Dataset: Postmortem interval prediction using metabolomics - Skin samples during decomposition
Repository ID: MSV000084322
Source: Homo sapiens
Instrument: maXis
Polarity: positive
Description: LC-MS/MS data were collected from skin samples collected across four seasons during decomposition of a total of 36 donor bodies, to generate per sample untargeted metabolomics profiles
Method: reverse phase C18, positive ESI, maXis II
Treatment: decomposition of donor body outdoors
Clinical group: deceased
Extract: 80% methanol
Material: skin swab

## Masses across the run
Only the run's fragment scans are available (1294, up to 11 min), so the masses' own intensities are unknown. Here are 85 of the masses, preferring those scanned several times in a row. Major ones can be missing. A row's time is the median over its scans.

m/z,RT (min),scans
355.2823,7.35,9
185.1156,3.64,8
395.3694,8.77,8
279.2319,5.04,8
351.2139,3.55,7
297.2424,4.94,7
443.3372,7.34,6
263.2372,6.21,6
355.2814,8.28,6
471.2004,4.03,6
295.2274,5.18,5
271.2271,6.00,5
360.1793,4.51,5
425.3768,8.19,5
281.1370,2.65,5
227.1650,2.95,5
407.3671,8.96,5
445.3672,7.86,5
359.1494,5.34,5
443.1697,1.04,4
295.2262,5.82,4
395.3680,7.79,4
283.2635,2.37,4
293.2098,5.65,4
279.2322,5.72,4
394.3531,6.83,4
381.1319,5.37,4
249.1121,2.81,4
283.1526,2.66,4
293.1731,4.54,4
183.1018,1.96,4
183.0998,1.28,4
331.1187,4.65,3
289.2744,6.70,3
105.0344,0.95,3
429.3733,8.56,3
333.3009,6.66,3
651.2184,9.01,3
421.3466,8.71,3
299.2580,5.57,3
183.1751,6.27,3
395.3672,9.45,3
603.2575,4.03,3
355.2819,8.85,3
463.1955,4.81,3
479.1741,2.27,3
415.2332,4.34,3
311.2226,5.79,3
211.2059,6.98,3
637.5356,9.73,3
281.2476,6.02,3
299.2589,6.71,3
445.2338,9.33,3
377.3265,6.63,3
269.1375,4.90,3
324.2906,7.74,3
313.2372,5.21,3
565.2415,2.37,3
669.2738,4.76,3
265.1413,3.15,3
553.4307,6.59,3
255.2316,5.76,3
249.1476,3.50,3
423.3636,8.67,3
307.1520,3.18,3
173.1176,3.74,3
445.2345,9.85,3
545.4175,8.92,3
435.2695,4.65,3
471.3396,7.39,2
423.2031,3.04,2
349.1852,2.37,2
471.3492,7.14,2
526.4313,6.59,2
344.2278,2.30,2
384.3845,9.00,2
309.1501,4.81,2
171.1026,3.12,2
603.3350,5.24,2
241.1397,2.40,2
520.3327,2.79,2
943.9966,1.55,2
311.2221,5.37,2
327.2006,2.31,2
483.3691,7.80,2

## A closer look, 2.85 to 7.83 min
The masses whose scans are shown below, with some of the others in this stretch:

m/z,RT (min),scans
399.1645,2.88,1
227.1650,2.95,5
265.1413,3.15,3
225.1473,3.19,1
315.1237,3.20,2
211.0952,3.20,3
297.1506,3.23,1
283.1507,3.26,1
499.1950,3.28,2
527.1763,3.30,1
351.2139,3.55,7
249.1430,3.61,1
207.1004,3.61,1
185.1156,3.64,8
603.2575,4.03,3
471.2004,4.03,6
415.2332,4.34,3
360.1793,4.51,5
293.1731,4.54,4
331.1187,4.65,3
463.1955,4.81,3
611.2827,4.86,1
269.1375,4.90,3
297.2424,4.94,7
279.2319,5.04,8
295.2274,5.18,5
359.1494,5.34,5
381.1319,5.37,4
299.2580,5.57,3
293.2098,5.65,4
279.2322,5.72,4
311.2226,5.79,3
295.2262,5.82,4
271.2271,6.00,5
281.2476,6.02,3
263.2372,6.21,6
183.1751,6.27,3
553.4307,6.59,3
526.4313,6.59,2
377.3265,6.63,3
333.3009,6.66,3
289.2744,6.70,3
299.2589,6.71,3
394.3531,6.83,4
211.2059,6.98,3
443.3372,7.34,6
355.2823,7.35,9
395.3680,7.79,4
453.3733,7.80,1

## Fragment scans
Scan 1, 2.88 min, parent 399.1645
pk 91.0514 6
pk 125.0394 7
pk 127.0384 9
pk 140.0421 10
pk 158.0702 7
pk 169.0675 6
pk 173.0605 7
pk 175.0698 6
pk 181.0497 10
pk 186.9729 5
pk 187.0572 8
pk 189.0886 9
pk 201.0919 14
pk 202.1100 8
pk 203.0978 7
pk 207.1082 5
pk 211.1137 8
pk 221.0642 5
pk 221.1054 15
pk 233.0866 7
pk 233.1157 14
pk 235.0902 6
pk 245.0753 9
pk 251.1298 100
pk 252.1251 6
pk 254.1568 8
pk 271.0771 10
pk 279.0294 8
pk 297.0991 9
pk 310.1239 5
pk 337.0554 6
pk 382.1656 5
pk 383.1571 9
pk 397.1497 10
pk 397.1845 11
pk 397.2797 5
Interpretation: Tentative formulas, best first: C20H23N4O5+ 0.17.

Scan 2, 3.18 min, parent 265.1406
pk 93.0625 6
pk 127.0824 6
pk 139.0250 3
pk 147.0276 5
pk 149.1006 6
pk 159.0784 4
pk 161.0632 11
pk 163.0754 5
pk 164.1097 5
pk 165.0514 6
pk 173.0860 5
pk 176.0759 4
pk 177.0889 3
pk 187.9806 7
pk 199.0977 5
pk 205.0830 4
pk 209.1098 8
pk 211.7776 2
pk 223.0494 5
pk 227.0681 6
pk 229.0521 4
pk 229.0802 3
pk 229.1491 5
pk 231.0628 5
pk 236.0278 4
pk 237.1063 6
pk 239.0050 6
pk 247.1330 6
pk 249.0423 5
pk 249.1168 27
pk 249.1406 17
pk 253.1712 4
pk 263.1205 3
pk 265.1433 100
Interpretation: Precursor loses H2O to 247.1330. Best ion formula, uncertain: C15H21O4+. This scan alone may not settle the call.

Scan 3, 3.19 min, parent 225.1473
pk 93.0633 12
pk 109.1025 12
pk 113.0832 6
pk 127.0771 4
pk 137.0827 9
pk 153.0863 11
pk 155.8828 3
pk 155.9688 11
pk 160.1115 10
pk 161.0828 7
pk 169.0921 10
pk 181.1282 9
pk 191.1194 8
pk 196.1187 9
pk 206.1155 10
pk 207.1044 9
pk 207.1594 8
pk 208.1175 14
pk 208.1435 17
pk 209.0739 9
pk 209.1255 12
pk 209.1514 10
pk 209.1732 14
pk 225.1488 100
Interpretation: Best ion formula, uncertain: C13H21O3+. This scan alone may not settle the call.

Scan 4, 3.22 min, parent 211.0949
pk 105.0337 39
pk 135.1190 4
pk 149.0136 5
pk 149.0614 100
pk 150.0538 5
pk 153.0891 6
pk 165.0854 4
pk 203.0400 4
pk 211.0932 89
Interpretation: Tentative formulas, best first: C11H15O4+ 0.28.

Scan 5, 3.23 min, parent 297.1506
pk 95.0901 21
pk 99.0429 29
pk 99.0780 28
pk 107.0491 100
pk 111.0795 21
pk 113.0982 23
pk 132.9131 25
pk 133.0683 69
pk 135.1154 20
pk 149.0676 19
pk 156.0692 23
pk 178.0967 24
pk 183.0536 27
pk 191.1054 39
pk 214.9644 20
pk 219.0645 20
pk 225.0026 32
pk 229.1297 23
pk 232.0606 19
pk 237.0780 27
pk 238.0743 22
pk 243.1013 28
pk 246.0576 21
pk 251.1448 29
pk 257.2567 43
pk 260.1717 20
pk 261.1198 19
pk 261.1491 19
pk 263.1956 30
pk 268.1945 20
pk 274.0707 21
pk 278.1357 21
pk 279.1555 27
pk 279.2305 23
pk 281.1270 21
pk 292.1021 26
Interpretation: Precursor loses CH2O2 to 251.1448. Best ion formula, uncertain: C19H21O3+. This scan alone may not settle the call. Much of the strong signal is not assigned to this ion.

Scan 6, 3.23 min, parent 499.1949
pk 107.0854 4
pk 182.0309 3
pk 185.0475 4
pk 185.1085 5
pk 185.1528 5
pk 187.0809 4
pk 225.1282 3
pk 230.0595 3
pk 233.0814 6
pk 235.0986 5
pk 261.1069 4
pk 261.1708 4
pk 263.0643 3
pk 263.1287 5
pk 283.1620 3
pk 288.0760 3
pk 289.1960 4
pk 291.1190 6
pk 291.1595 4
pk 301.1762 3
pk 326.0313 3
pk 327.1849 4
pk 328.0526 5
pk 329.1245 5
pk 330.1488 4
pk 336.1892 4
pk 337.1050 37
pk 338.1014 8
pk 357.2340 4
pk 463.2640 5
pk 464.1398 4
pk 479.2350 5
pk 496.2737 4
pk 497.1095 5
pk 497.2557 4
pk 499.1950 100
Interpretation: Best ion formula, uncertain: C25H32NaO9+. This ion alone may not settle the call. Estimated probability 0.59.

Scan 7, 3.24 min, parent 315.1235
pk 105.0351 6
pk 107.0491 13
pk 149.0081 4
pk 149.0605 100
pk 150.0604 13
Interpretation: Ion C18H19O5+, likely [M+H]+ of C18H18O5; structure open. This scan alone may not settle the call. Estimated probability 0.79.

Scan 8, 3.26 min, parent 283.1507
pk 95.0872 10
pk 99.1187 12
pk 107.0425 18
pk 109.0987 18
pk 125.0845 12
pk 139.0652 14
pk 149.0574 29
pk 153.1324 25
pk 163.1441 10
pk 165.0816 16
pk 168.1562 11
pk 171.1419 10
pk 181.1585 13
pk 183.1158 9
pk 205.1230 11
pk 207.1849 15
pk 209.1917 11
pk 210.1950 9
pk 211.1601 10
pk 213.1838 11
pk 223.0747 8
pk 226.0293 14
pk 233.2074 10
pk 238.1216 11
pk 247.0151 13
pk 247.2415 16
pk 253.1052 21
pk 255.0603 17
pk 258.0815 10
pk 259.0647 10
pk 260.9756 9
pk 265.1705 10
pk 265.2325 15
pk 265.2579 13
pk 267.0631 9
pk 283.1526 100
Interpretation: Best ion formula, uncertain: C15H23O5+. This scan alone may not settle the call. Much of the strong signal is not assigned to this ion.

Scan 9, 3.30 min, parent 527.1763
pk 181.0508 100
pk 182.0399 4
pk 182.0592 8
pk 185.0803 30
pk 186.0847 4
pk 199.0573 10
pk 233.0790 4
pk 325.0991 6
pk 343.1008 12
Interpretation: Peaks explained: 343.1008 C15H19O9+, 233.0790 C13H13O4+, 185.0803 C9H13O4+, 181.0508 C9H9O4+. [M+H]+ of C24H30O13; a weak lead is COc1cc(C(=O)OCC2OC(Oc3cc(OC)c(OC)c(OC)c3)C(O)C(O)C2O)cc(OC)c1O or something close to it. Estimated probability 0.51. Likely class: Tannins.

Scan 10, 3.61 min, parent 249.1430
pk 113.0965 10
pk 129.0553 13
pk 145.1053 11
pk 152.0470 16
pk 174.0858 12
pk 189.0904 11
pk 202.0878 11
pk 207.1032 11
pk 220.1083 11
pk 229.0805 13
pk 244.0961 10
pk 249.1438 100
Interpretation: Best ion formula, uncertain: C13H22NaO3+. This ion alone may not settle the call.

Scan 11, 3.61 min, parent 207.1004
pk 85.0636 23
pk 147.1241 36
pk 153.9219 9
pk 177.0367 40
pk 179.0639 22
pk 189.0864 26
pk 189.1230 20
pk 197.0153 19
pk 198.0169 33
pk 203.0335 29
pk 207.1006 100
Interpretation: Best ion formula, uncertain: C10H16NaO3+. This ion alone may not settle the call. Much of the strong signal is not assigned to this ion.

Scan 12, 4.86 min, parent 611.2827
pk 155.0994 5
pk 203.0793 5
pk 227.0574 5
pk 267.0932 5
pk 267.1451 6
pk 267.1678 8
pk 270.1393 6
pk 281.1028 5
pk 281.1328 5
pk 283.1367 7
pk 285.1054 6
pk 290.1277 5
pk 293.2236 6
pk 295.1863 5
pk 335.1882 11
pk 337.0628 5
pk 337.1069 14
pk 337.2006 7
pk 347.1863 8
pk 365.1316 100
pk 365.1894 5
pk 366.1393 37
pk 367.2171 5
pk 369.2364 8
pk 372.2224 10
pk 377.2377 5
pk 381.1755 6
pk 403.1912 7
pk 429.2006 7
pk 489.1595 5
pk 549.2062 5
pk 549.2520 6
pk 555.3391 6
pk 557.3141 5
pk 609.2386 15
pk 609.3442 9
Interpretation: Best ion formula, uncertain: C33H40N4NaO6+. This spectrum alone may not be enough to confirm it. Estimated probability 0.58.
Ranked candidates for C33H40N4O6 [M+Na]+: 0.25 C=CC1=C(C)C(Cc2[nH]c(Cc3[nH]c(CC4NC(=O)C(C)=C4C=C)c(C)c3CCC(=O)O)c(CCC(=O)O)c2C)NC1=O; 0.75 none of these

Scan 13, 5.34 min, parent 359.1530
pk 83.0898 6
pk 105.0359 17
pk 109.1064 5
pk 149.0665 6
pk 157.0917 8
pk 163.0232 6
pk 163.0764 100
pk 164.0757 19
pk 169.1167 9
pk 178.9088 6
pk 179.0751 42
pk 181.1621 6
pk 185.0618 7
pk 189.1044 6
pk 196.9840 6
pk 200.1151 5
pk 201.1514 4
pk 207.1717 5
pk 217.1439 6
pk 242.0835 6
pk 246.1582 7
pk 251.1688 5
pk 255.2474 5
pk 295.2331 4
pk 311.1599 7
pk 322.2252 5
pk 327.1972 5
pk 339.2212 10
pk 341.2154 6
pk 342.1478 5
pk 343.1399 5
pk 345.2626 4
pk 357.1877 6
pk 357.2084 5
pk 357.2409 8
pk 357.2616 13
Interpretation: Tentative formulas, best first: C18H23N4O2S+ 0.10.

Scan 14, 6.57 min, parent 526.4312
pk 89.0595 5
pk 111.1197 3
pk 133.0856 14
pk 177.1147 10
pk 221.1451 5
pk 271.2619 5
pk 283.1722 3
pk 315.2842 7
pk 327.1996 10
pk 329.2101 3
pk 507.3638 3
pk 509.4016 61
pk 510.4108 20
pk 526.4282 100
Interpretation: Peaks explained: 509.4016 C27H57O8+, 327.1996 C14H31O8+. Ion C27H60NO8+, likely [M+NH4]+ of C27H56O8; structure open. Estimated probability 0.87. Likely class: Organooxygen compounds.
Ranked candidates for C27H56O8 [M+NH4]+: 0.22 CCCCCCCCCCCCCOCCOCCOCCOCCOCCOCCOCCO; 0.16 CC(C)CCCCCCCCCCOCCOCCOCCOCCOCCOCCOCCO; 0.62 none of these

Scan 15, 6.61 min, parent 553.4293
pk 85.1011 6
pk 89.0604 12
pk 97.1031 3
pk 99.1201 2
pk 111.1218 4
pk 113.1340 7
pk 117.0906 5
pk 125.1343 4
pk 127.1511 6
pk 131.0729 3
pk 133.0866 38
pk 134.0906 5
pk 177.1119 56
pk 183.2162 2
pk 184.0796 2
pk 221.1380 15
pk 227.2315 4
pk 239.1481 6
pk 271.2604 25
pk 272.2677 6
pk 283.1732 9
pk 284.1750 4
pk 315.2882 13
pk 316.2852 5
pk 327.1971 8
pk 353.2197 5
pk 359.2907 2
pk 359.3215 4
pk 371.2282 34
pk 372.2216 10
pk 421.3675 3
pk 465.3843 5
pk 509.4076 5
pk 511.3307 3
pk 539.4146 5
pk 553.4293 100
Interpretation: Best ion formula, uncertain: C29H61O9+. This scan alone may not settle the call. Estimated probability 0.79.
Ranked candidates for C29H60O9 [M+H]+: 0.10 CCCCCCCCCCCCCOCCOCCOCCOCCOCCOCCOCCOCCO; 0.06 CC(C)CCCCCCCCCCOCCOCCOCCOCCOCCOCCOCCOCCO; 0.03 CCCCCCCCCCCC(C)OCCOCCOCCOCCOCCOCCOCCOCCO; 0.81 none of these

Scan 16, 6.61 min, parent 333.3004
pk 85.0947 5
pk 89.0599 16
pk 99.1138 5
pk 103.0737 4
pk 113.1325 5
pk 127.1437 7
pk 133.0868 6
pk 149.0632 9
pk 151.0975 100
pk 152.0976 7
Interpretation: Ion C19H41O4+, likely [M+H]+ of C19H40O4; structure open. This scan alone may not settle the call. Estimated probability 0.84.
Ranked candidates for C19H40O4 [M+H]+: 0.36 2-[2-(2-tridecoxyethoxy)ethoxy]ethanol, CCCCCCCCCCCCCOCCOCCOCCO; 0.05 2-[2-(2-tridecan-6-yloxyethoxy)ethoxy]ethanol, CCCCCCCC(CCCCC)OCCOCCOCCO; 0.04 2-[2-[2-(2-pentyloctoxy)ethoxy]ethoxy]ethanol, CCCCCCC(CCCCC)COCCOCCOCCO; 0.04 2-[2-(2-tridecan-5-yloxyethoxy)ethoxy]ethanol, CCCCCCCCC(CCCC)OCCOCCOCCO; 0.51 none of these

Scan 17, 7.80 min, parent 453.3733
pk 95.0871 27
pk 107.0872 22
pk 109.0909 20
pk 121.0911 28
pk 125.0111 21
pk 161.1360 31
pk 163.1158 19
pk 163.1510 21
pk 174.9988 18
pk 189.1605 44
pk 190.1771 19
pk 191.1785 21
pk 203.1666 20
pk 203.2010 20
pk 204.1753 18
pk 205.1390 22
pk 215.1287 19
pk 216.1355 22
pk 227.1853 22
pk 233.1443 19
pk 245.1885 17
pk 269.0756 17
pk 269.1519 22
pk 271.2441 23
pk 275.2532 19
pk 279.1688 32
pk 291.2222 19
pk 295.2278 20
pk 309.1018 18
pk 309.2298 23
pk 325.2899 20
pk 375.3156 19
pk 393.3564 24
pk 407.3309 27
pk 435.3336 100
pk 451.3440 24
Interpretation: Precursor loses C2H6O to 407.3309, C2H4O2 to 393.3564. Fragments with one fitting formula: 107.0872 C8H11+, 95.0871 C7H11+.

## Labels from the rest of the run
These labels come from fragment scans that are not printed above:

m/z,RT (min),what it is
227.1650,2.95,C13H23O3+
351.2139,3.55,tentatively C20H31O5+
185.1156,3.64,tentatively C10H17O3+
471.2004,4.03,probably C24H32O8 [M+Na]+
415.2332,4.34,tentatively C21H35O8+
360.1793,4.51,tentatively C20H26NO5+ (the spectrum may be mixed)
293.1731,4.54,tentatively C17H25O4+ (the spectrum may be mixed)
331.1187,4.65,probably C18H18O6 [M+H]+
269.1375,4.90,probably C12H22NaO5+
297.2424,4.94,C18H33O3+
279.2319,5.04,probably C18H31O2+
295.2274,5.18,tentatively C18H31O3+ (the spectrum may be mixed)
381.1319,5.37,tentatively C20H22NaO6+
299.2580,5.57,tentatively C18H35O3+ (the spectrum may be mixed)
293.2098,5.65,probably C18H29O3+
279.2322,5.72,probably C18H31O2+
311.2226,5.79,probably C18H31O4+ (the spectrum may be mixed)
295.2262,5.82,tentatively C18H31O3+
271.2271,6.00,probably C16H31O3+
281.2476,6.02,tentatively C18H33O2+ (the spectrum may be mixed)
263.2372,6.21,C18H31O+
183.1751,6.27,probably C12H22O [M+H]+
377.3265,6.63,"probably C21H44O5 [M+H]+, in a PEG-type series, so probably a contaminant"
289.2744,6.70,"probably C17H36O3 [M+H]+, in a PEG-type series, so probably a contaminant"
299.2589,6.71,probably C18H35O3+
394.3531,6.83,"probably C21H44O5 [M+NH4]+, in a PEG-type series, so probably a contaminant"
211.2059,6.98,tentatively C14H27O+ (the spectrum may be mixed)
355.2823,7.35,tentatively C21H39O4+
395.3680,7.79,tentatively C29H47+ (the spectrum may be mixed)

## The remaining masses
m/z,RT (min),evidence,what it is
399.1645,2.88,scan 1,unassigned
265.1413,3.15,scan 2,tentatively C15H21O4+
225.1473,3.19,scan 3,tentatively C13H21O3+
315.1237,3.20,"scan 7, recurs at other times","probably C18H18O5 [M+H]+ (perhaps background, or a peak's tail)"
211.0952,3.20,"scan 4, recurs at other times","unassigned (perhaps background, or a peak's tail)"
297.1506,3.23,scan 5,tentatively C19H21O3+ (the spectrum may be mixed)
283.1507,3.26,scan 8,tentatively C15H23O5+ (the spectrum may be mixed)
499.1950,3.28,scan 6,tentatively C25H32NaO9+
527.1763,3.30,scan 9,"tentatively COc1cc(C(=O)OCC2OC(Oc3cc(OC)c(OC)c(OC)c3)C(O)C(O)C2O)cc(OC)c1O or an isomer, C24H30O13 [M+H]+"
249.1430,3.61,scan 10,tentatively C13H22NaO3+
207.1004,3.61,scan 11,tentatively C10H16NaO3+ (the spectrum may be mixed)
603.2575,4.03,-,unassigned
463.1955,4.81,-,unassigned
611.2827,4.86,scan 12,tentatively C33H40N4NaO6+
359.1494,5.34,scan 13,unassigned
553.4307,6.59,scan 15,"tentatively C29H61O9+, in a PEG-type series, so probably a contaminant"
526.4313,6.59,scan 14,"probably C27H56O8 [M+NH4]+, in a PEG-type series, so probably a contaminant"
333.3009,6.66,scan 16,"probably C19H40O4 [M+H]+, in a PEG-type series, so probably a contaminant"
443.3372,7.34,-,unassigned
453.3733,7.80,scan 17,unassigned